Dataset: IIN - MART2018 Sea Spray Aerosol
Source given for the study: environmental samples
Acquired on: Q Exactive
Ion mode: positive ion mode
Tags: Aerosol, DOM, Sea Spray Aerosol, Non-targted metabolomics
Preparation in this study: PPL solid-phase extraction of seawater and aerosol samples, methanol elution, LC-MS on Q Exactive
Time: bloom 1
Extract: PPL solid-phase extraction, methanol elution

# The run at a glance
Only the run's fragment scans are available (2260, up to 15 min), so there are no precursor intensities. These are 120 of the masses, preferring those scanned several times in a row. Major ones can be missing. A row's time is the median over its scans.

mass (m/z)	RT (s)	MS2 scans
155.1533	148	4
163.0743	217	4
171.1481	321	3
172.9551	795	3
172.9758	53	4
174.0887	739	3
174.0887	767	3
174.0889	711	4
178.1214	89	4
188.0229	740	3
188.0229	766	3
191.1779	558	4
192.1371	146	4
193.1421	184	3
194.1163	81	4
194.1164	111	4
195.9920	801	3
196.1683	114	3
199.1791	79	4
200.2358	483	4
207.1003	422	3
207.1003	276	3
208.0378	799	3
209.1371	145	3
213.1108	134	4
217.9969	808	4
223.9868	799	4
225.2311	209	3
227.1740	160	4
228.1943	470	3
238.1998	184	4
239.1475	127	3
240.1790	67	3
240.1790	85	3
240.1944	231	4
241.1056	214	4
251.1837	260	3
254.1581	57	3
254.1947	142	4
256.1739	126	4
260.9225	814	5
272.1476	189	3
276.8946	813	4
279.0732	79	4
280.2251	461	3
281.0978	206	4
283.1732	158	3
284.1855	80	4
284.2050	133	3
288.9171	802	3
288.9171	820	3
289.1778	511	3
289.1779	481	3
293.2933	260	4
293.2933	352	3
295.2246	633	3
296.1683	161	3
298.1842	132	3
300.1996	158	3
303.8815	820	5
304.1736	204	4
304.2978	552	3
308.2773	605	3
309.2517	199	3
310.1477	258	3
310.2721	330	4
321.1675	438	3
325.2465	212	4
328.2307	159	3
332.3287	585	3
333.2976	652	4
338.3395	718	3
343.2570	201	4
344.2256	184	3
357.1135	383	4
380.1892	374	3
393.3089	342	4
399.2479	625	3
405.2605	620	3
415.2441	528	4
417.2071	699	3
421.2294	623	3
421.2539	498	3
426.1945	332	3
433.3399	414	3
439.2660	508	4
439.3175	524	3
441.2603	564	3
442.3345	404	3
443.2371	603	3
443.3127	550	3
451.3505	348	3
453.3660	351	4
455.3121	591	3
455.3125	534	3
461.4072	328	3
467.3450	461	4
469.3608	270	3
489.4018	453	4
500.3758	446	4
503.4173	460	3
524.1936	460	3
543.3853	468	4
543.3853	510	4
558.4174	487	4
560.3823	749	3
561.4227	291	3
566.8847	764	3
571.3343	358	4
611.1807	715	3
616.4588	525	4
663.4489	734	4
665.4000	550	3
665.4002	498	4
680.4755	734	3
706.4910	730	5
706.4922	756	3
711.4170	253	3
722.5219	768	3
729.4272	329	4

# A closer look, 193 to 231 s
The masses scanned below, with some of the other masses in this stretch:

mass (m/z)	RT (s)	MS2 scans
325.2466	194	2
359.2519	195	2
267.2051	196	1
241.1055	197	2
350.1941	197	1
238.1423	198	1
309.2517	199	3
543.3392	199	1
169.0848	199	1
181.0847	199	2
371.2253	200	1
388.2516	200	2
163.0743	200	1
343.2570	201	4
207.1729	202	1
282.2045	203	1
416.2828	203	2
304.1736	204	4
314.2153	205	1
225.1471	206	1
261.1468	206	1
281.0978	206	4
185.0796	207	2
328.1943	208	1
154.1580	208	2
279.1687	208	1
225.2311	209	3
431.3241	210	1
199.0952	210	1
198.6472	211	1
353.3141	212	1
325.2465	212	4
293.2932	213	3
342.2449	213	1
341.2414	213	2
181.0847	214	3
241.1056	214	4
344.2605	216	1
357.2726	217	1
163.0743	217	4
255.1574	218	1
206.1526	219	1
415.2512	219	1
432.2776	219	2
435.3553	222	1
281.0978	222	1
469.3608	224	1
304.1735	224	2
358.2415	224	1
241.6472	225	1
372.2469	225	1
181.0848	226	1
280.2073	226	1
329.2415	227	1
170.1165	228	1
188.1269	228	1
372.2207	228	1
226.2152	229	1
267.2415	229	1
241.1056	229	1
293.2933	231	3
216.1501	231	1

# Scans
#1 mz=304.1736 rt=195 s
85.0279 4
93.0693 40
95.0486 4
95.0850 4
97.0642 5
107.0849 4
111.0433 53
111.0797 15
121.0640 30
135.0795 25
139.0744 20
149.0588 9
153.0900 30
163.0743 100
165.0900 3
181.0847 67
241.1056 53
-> Likely formula C14H22O6 ([M+NH4]+, ion C14H26NO6+). (p = 0.95).
Annotated peaks: 93.0693 = C7H9+; 95.0486 = C6H7O+; 97.0642 = C6H9O+; 107.0849 = C8H11+; 111.0433 = C6H7O2+; 111.0797 = C7H11O+; 121.0640 = C8H9O+; 135.0795 = C9H11O+; 139.0744 = C8H11O2+; 149.0588 = C9H9O2+; 153.0900 = C9H13O2+; 163.0743 = C10H11O2+; 241.1056 = C12H17O5+

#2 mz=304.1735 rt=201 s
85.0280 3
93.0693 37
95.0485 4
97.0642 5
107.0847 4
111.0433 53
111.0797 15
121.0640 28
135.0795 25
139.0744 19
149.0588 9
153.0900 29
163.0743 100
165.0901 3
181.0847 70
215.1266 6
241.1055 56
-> Likely formula C14H22O6 ([M+NH4]+, ion C14H26NO6+). (p = 0.95).
Annotated peaks: 93.0693 = C7H9+; 97.0642 = C6H9O+; 111.0433 = C6H7O2+; 111.0797 = C7H11O+; 121.0640 = C8H9O+; 135.0795 = C9H11O+; 139.0744 = C8H11O2+; 149.0588 = C9H9O2+; 153.0900 = C9H13O2+; 163.0743 = C10H11O2+; 215.1266 = C11H19O4+; 241.1055 = C12H17O5+

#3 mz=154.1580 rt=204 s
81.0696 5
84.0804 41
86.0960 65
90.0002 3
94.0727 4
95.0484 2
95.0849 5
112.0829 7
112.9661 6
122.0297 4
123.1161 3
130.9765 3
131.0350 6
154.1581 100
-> The ion is C10H20N+. (p = 0.99).
Annotated peaks: 81.0696 = C6H9+; 84.0804 = C5H10N+; 86.0960 = C5H12N+; 95.0849 = C7H11+; 123.1161 = C9H15+; 154.1581 = C10H20N+ (precursor)

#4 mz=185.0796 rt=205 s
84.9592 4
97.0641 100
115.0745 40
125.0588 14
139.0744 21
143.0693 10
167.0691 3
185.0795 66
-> The ion is C9H13O4+. (p = 0.99).
Annotated peaks: 97.0641 = C6H9O+; 115.0745 = C6H11O2+; 125.0588 = C7H9O2+; 139.0744 = C8H11O2+; 143.0693 = C7H11O3+; 185.0795 = C9H13O4+ (precursor)

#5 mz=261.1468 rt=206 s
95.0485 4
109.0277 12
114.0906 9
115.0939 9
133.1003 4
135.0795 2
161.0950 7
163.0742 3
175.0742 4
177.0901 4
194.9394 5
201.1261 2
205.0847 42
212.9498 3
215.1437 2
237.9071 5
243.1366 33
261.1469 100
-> The ion is C16H21O3+. (p = 1.00).
Annotated peaks: 95.0485 = C6H7O+; 109.0277 = C6H5O2+; 133.1003 = C10H13+; 135.0795 = C9H11O+; 161.0950 = C11H13O+; 163.0742 = C10H11O2+; 175.0742 = C11H11O2+; 177.0901 = C11H13O2+; 201.1261 = C14H17O+; 205.0847 = C12H13O3+; 243.1366 = C16H19O2+; 261.1469 = C16H21O3+ (precursor)

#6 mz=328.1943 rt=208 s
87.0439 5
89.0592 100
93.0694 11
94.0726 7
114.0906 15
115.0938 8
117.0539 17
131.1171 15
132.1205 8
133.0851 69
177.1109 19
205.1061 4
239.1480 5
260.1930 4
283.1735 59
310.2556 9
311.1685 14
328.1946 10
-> The ion is C13H30NO8+. (p = 0.97).
Annotated peaks: 87.0439 = C4H7O2+; 89.0592 = C4H9O2+; 93.0694 = C7H9+; 117.0539 = C5H9O3+; 133.0851 = C6H13O3+; 177.1109 = C8H17O4+; 239.1480 = C10H23O6+; 283.1735 = C12H27O7+; 311.1685 = C13H27O8+; 328.1946 = C13H30NO8+ (precursor)

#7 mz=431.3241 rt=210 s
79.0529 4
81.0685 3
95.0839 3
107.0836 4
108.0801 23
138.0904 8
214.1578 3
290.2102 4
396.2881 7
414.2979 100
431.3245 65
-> The ion is C26H43N2O3+. (p = 0.99).
Annotated peaks: 79.0529 = C6H7+; 108.0801 = C7H10N+; 138.0904 = C8H12NO+; 396.2881 = C26H38NO2+; 414.2979 = C26H40NO3+; 431.3245 = C26H43N2O3+ (precursor)

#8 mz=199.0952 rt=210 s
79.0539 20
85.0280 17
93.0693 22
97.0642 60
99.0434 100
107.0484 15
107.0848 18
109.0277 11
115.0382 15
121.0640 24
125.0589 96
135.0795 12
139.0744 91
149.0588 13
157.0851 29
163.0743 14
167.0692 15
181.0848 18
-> The ion is C10H15O4+. (p = 1.00).
Annotated peaks: 79.0539 = C6H7+; 85.0280 = C4H5O2+; 93.0693 = C7H9+; 97.0642 = C6H9O+; 99.0434 = C5H7O2+; 107.0484 = C7H7O+; 107.0848 = C8H11+; 109.0277 = C6H5O2+; 115.0382 = C5H7O3+; 121.0640 = C8H9O+; 125.0589 = C7H9O2+; 135.0795 = C9H11O+; 139.0744 = C8H11O2+; 149.0588 = C9H9O2+; 157.0851 = C8H13O3+; 163.0743 = C10H11O2+; 167.0692 = C9H11O3+; 181.0848 = C10H13O3+

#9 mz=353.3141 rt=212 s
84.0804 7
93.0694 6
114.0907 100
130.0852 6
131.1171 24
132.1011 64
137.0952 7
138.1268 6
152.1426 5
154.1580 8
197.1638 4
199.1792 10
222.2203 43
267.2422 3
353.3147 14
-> The ion is C21H41N2O2+. (p = 0.93).
Annotated peaks: 84.0804 = C5H10N+; 93.0694 = C7H9+; 114.0907 = C6H12NO+; 130.0852 = C6H12NO2+; 131.1171 = C6H15N2O+; 132.1011 = C6H14NO2+; 137.0952 = C9H13O+; 138.1268 = C9H16N+; 152.1426 = C10H18N+; 154.1580 = C10H20N+; 199.1792 = C11H23N2O+; 222.2203 = C15H28N+; 353.3147 = C21H41N2O2+ (precursor)

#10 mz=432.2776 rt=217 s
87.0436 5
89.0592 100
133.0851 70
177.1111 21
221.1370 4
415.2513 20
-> Likely Nonaethylene glycol, OCCOCCOCCOCCOCCOCCOCCOCCOCCO (C18H38O10, [M+NH4]+). (p = 0.88). Class: Organooxygen compounds.
Annotated peaks: 87.0436 = C4H7O2+; 89.0592 = C4H9O2+ (*CCOCCO); 133.0851 = C6H13O3+ (*CCOCCOCCO); 177.1111 = C8H17O4+ (*CCOCCOCCOCCO); 415.2513 = C18H39O10+
Candidates for C18H38O10 [M+NH4]+, with the chance of each: 0.88 Nonaethylene glycol, OCCOCCOCCOCCOCCOCCOCCOCCOCCO; 0.12 none of these

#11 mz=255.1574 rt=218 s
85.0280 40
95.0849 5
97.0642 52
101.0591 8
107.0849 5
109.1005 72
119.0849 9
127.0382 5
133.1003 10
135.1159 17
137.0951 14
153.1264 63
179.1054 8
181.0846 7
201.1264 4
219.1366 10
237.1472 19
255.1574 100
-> The ion is C14H23O4+. (p = 0.99).
Annotated peaks: 85.0280 = C4H5O2+; 95.0849 = C7H11+; 97.0642 = C6H9O+; 101.0591 = C5H9O2+; 107.0849 = C8H11+; 109.1005 = C8H13+; 119.0849 = C9H11+; 127.0382 = C6H7O3+; 133.1003 = C10H13+; 135.1159 = C10H15+; 137.0951 = C9H13O+; 153.1264 = C10H17O+; 179.1054 = C11H15O2+; 181.0846 = C10H13O3+; 201.1264 = C14H17O+; 219.1366 = C14H19O2+; 237.1472 = C14H21O3+; 255.1574 = C14H23O4+ (precursor)

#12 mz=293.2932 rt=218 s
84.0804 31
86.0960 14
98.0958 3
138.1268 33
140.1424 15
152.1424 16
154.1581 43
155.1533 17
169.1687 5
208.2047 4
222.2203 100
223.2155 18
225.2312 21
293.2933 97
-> The ion is C19H37N2+. (p = 1.00).
Annotated peaks: 84.0804 = C5H10N+; 86.0960 = C5H12N+; 138.1268 = C9H16N+; 140.1424 = C9H18N+; 152.1424 = C10H18N+; 154.1581 = C10H20N+; 155.1533 = C9H19N2+; 169.1687 = C10H21N2+; 208.2047 = C14H26N+; 222.2203 = C15H28N+; 223.2155 = C14H27N2+; 225.2312 = C14H29N2+; 293.2933 = C19H37N2+ (precursor)

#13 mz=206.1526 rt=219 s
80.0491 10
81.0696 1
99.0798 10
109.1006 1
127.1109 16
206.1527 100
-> Likely formula C13H20NO ([M]+, ion C13H20NO+). (p = 0.84).
Annotated peaks: 80.0491 = C5H6N+; 81.0696 = C6H9+; 99.0798 = C6H11O+; 109.1006 = C8H13+; 127.1109 = C8H15O+; 206.1527 = C13H20NO+ (precursor)

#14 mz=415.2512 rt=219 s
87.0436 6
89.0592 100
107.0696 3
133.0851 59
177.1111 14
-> Appears at about the same time as scan 10, and the two masses fit one molecule, C18H38O10, as [M+NH4]+ there and [M+H]+ here. C18H38O10, [M+H]+: Nonaethylene glycol or an isomer (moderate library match). C(COCCOCCOCCOCCOCCOCCO)OCCOCCO.
Annotated peaks: 87.0436 = C4H7O2+; 89.0592 = C4H9O2+; 107.0696 = C4H11O3+; 133.0851 = C6H13O3+; 177.1111 = C8H17O4+

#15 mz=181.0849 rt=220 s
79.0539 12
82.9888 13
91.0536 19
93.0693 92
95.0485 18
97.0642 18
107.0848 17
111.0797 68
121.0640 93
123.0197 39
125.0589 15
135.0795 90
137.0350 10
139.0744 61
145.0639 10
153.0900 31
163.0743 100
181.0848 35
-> The ion is C10H13O3+. (p = 1.00).
Annotated peaks: 79.0539 = C6H7+; 91.0536 = C7H7+; 93.0693 = C7H9+; 95.0485 = C6H7O+; 97.0642 = C6H9O+; 107.0848 = C8H11+; 111.0797 = C7H11O+; 121.0640 = C8H9O+; 125.0589 = C7H9O2+; 135.0795 = C9H11O+; 139.0744 = C8H11O2+; 145.0639 = C10H9O+; 153.0900 = C9H13O2+; 163.0743 = C10H11O2+; 181.0848 = C10H13O3+ (precursor)

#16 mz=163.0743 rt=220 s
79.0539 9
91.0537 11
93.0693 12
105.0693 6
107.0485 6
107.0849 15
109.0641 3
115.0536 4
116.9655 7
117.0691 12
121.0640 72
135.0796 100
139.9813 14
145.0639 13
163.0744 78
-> The ion is C10H11O2+. May be an in-source fragment. (p = 1.00).
Annotated peaks: 79.0539 = C6H7+; 91.0537 = C7H7+; 93.0693 = C7H9+; 105.0693 = C8H9+; 107.0485 = C7H7O+; 107.0849 = C8H11+; 115.0536 = C9H7+; 117.0691 = C9H9+; 121.0640 = C8H9O+; 135.0796 = C9H11O+; 145.0639 = C10H9O+; 163.0744 = C10H11O2+ (precursor)

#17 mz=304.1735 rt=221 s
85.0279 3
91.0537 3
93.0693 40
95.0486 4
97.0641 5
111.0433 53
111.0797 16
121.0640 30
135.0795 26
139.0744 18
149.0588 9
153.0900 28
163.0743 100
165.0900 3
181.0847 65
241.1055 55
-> Likely formula C14H22O6 ([M+NH4]+, ion C14H26NO6+). (p = 0.95).
Annotated peaks: 93.0693 = C7H9+; 95.0486 = C6H7O+; 97.0641 = C6H9O+; 111.0433 = C6H7O2+; 111.0797 = C7H11O+; 121.0640 = C8H9O+; 135.0795 = C9H11O+; 139.0744 = C8H11O2+; 149.0588 = C9H9O2+; 153.0900 = C9H13O2+; 163.0743 = C10H11O2+; 241.1055 = C12H17O5+

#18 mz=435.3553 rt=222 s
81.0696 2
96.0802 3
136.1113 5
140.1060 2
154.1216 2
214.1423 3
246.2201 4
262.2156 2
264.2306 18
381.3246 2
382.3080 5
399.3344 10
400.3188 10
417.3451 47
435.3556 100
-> Likely formula C26H46N2O3 ([M+H]+, ion C26H47N2O3+). (p = 0.87).
Annotated peaks: 81.0696 = C6H9+; 96.0802 = C6H10N+; 136.1113 = C9H14N+; 214.1423 = C11H20NO3+; 246.2201 = C17H28N+; 264.2306 = C17H30NO+; 381.3246 = C26H41N2+; 382.3080 = C26H40NO+; 399.3344 = C26H43N2O+; 400.3188 = C26H42NO2+; 417.3451 = C26H45N2O2+; 435.3556 = C26H47N2O3+ (precursor)
Candidates for C26H46N2O3 [M+H]+, with the chance of each: 0.16 NCCC1CC(O)CCC1C=CC1CC(O)CC(C=CC2CCC(O)CC2CCN)C1; 0.03 OC12CCCCC3CCN4CCCC(CCCCCCC5CCN(CCC1)C2O5)C4O3 (in silico); 0.81 none of these

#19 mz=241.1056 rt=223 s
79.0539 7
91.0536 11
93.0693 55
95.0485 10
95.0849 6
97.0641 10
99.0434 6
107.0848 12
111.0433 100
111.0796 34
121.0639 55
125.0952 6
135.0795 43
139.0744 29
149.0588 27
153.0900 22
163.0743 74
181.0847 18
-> Likely formula C12H16O5 ([M+H]+, ion C12H17O5+). (p = 0.90).
Annotated peaks: 79.0539 = C6H7+; 91.0536 = C7H7+; 93.0693 = C7H9+; 95.0485 = C6H7O+; 95.0849 = C7H11+; 97.0641 = C6H9O+; 99.0434 = C5H7O2+; 107.0848 = C8H11+; 111.0433 = C6H7O2+; 111.0796 = C7H11O+; 121.0639 = C8H9O+; 125.0952 = C8H13O+; 135.0795 = C9H11O+; 139.0744 = C8H11O2+; 149.0588 = C9H9O2+; 153.0900 = C9H13O2+; 163.0743 = C10H11O2+; 181.0847 = C10H13O3+

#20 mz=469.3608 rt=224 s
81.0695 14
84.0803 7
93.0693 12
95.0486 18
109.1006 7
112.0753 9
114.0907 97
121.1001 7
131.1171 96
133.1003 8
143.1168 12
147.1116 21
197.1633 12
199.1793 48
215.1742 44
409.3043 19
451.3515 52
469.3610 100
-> The ion is C26H49N2O5+. (p = 0.99).
Annotated peaks: 81.0695 = C6H9+; 84.0803 = C5H10N+; 93.0693 = C7H9+; 95.0486 = C6H7O+; 109.1006 = C8H13+; 112.0753 = C6H10NO+; 114.0907 = C6H12NO+; 121.1001 = C9H13+; 131.1171 = C6H15N2O+; 133.1003 = C10H13+; 143.1168 = C7H15N2O+; 147.1116 = C6H15N2O2+; 197.1633 = C11H21N2O+; 199.1793 = C11H23N2O+; 215.1742 = C11H23N2O2+; 409.3043 = C23H41N2O4+; 469.3610 = C26H49N2O5+ (precursor)

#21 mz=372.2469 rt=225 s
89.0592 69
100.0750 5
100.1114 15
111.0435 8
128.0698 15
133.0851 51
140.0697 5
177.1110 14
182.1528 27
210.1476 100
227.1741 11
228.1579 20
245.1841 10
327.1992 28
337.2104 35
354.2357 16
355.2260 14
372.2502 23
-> Likely formula C18H33N3O5 ([M+H]+, ion C18H34N3O5+). (p = 0.78).
Annotated peaks: 100.0750 = C5H10NO+; 100.1114 = C6H14N+; 111.0435 = C6H7O2+; 128.0698 = C6H10NO2+; 140.0697 = C7H10NO2+; 182.1528 = C11H20NO+; 210.1476 = C12H20NO2+; 227.1741 = C12H23N2O2+; 228.1579 = C12H22NO3+; 245.1841 = C12H25N2O3+; 337.2104 = C18H29N2O4+; 354.2357 = C18H32N3O4+; 372.2502 = C18H34N3O5+ (precursor)
Candidates for C18H33N3O5 [M+H]+, with the chance of each: 0.12 NC(=O)CCCCC(=O)NCCCCCCNC(=O)CCCCC(=O)O (in silico); 0.88 none of these

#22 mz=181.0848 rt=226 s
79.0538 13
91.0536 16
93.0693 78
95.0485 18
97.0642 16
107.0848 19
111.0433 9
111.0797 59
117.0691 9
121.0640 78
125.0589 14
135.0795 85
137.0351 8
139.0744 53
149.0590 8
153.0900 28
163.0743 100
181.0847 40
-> The ion is C10H13O3+. (p = 1.00).
Annotated peaks: 79.0538 = C6H7+; 91.0536 = C7H7+; 93.0693 = C7H9+; 95.0485 = C6H7O+; 97.0642 = C6H9O+; 107.0848 = C8H11+; 111.0433 = C6H7O2+; 111.0797 = C7H11O+; 117.0691 = C9H9+; 121.0640 = C8H9O+; 125.0589 = C7H9O2+; 135.0795 = C9H11O+; 139.0744 = C8H11O2+; 149.0590 = C9H9O2+; 153.0900 = C9H13O2+; 163.0743 = C10H11O2+; 181.0847 = C10H13O3+ (precursor)

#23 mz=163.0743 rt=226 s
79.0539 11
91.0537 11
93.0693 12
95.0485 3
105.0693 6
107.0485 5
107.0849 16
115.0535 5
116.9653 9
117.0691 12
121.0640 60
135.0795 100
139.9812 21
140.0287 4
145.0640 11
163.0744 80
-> The ion is C10H11O2+. (p = 1.00).
Annotated peaks: 79.0539 = C6H7+; 91.0537 = C7H7+; 93.0693 = C7H9+; 105.0693 = C8H9+; 107.0485 = C7H7O+; 107.0849 = C8H11+; 115.0535 = C9H7+; 117.0691 = C9H9+; 121.0640 = C8H9O+; 135.0795 = C9H11O+; 145.0640 = C10H9O+; 163.0744 = C10H11O2+ (precursor)

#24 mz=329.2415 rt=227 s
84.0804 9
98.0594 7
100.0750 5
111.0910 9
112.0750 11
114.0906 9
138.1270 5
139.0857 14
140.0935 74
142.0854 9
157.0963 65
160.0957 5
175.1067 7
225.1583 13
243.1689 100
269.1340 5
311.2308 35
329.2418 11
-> Best ion formula, uncertain: C17H33N2O4+. (p = 0.77).
Annotated peaks: 84.0804 = C5H10N+; 98.0594 = C5H8NO+; 100.0750 = C5H10NO+; 111.0910 = C6H11N2+; 112.0750 = C6H10NO+; 114.0906 = C6H12NO+; 138.1270 = C9H16N+; 139.0857 = C7H11N2O+; 142.0854 = C7H12NO2+; 157.0963 = C7H13N2O2+; 160.0957 = C7H14NO3+; 175.1067 = C7H15N2O3+; 225.1583 = C12H21N2O2+; 243.1689 = C12H23N2O3+; 311.2308 = C17H31N2O3+; 329.2418 = C17H33N2O4+ (precursor)

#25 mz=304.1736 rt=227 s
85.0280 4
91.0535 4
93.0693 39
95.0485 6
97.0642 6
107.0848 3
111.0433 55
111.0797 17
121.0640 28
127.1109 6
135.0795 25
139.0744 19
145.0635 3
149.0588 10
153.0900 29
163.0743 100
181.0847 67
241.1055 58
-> Likely formula C14H22O6 ([M+NH4]+, ion C14H26NO6+). (p = 0.95).
Annotated peaks: 93.0693 = C7H9+; 95.0485 = C6H7O+; 97.0642 = C6H9O+; 111.0433 = C6H7O2+; 111.0797 = C7H11O+; 121.0640 = C8H9O+; 127.1109 = C8H15O+; 135.0795 = C9H11O+; 139.0744 = C8H11O2+; 149.0588 = C9H9O2+; 153.0900 = C9H13O2+; 163.0743 = C10H11O2+; 241.1055 = C12H17O5+

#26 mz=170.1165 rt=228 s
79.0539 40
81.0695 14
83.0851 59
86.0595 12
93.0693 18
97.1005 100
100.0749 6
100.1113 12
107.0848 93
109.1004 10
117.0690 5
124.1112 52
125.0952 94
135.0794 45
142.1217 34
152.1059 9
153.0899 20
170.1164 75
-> The ion is C9H16NO2+. (p = 1.00).
Annotated peaks: 79.0539 = C6H7+; 81.0695 = C6H9+; 83.0851 = C6H11+; 86.0595 = C4H8NO+; 93.0693 = C7H9+; 97.1005 = C7H13+; 100.0749 = C5H10NO+; 100.1113 = C6H14N+; 107.0848 = C8H11+; 109.1004 = C8H13+; 117.0690 = C9H9+; 124.1112 = C8H14N+; 125.0952 = C8H13O+; 135.0794 = C9H11O+; 142.1217 = C8H16NO+; 152.1059 = C9H14NO+; 153.0899 = C9H13O2+; 170.1164 = C9H16NO2+ (precursor)

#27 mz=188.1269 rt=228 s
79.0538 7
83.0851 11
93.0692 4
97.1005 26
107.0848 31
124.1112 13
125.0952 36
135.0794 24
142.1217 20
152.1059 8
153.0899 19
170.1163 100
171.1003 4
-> Tentatively 9-amino-9-oxononanoic acid, NC(=O)CCCCCCCC(=O)O (C9H17NO3, [M+H]+). (p = 0.53). Class: Fatty Acyls.
Annotated peaks: 79.0538 = C6H7+; 83.0851 = C6H11+; 93.0692 = C7H9+; 97.1005 = C7H13+; 107.0848 = C8H11+; 124.1112 = C8H14N+; 125.0952 = C8H13O+; 135.0794 = C9H11O+; 142.1217 = C8H16NO+; 152.1059 = C9H14NO+; 153.0899 = C9H13O2+; 170.1163 = C9H16NO2+; 171.1003 = C9H15O3+
Candidates for C9H17NO3 [M+H]+, with the chance of each: 0.53 9-amino-9-oxononanoic acid, NC(=O)CCCCCCCC(=O)O; 0.07 8-amino-7-oxononanoic acid, CC(N)C(=O)CCCCCC(=O)O; 0.05 8-amino-2-methyl-8-oxooctanoic acid, CC(CCCCCC(N)=O)C(=O)O; 0.35 none of these

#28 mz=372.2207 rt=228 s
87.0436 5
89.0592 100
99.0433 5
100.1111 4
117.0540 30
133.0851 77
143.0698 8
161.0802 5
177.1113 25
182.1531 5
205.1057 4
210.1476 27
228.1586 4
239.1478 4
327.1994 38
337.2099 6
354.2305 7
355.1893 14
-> The ion is C15H34NO9+. (p = 0.97).
Annotated peaks: 87.0436 = C4H7O2+; 89.0592 = C4H9O2+; 99.0433 = C5H7O2+; 117.0540 = C5H9O3+; 133.0851 = C6H13O3+; 143.0698 = C7H11O3+; 161.0802 = C7H13O4+; 177.1113 = C8H17O4+; 182.1531 = C11H20NO+; 210.1476 = C12H20NO2+; 239.1478 = C10H23O6+; 327.1994 = C14H31O8+

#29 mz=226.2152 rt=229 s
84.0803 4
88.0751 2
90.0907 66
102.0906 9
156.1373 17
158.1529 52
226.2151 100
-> The ion is C14H28NO+. (p = 0.99).
Annotated peaks: 84.0803 = C5H10N+; 90.0907 = C4H12NO+; 102.0906 = C5H12NO+; 156.1373 = C9H18NO+; 158.1529 = C9H20NO+; 226.2151 = C14H28NO+ (precursor)

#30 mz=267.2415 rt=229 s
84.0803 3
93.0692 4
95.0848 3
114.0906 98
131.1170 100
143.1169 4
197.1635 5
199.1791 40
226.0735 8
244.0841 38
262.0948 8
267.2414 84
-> Likely formula C16H30N2O ([M+H]+, ion C16H31N2O+). (p = 0.95).
Annotated peaks: 93.0692 = C7H9+; 114.0906 = C6H12NO+; 131.1170 = C6H15N2O+; 143.1169 = C7H15N2O+; 197.1635 = C11H21N2O+; 199.1791 = C11H23N2O+; 267.2414 = C16H31N2O+ (precursor)

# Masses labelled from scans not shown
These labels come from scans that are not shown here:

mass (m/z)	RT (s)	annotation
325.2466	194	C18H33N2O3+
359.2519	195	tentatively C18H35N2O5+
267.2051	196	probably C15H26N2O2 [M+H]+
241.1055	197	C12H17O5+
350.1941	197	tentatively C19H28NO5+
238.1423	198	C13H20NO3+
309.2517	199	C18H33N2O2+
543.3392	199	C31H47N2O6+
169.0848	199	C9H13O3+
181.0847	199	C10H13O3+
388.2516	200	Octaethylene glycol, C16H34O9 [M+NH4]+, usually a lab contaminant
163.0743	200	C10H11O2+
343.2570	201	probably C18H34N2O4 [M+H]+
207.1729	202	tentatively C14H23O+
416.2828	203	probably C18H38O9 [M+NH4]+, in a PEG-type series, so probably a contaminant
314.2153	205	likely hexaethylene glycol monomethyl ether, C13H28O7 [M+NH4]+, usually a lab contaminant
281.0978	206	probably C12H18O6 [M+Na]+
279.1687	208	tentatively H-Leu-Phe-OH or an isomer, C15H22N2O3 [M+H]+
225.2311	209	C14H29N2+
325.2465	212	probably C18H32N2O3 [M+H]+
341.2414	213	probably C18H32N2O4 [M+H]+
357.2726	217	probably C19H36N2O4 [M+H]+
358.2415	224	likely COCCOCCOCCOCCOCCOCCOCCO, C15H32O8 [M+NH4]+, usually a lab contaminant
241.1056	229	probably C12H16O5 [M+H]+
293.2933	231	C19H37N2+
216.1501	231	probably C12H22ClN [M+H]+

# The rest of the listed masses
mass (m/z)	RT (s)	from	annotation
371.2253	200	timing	probably [M+H]+ of the molecule that gives 388.2516 (Octaethylene glycol), usually a lab contaminant
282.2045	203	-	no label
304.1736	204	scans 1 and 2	probably C14H22O6 [M+NH4]+
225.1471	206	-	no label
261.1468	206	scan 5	C16H21O3+
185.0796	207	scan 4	C9H13O4+
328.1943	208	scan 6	C13H30NO8+
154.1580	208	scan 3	C10H20N+
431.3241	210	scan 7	C26H43N2O3+
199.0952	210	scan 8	C10H15O4+
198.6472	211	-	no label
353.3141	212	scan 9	C21H41N2O2+
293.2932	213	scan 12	C19H37N2+
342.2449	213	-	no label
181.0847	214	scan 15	C10H13O3+
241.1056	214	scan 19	probably C12H16O5 [M+H]+
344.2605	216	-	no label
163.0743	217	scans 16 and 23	C10H11O2+
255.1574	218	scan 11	C14H23O4+
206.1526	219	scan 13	probably C13H20NO [M]+
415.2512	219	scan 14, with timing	probably [M+H]+ of the molecule that gives 432.2776 (likely Nonaethylene glycol), usually a lab contaminant
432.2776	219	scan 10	likely Nonaethylene glycol, C18H38O10 [M+NH4]+, usually a lab contaminant
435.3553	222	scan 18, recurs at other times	probably C26H46N2O3 [M+H]+ (perhaps background, or a peak's tail)
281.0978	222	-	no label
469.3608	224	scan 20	C26H49N2O5+
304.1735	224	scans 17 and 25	probably C14H22O6 [M+NH4]+
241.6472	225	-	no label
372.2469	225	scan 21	probably C18H33N3O5 [M+H]+
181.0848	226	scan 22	C10H13O3+
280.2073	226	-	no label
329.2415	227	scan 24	tentatively C17H33N2O4+
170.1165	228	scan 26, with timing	probably [M+H-H2O]+ of the molecule that gives 188.1269 (tentatively 9-amino-9-oxononanoic acid)
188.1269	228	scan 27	tentatively 9-amino-9-oxononanoic acid, C9H17NO3 [M+H]+
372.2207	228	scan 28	C15H34NO9+
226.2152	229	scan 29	C14H28NO+
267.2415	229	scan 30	probably C16H30N2O [M+H]+

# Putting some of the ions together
- At 200 s, 2 masses probably come from one molecule, Octaethylene glycol (C16H34O9), usually a lab contaminant: 388.2516 [M+NH4]+ and 371.2253 [M+H]+.
- At 219 s, 2 masses probably come from one molecule, likely Nonaethylene glycol (C18H38O10), usually a lab contaminant: 432.2776 [M+NH4]+ and 415.2512 [M+H]+.
- At 228 s, 2 masses probably come from one molecule, tentatively 9-amino-9-oxononanoic acid (C9H17NO3): 188.1269 [M+H]+ and 170.1165 [M+H-H2O]+.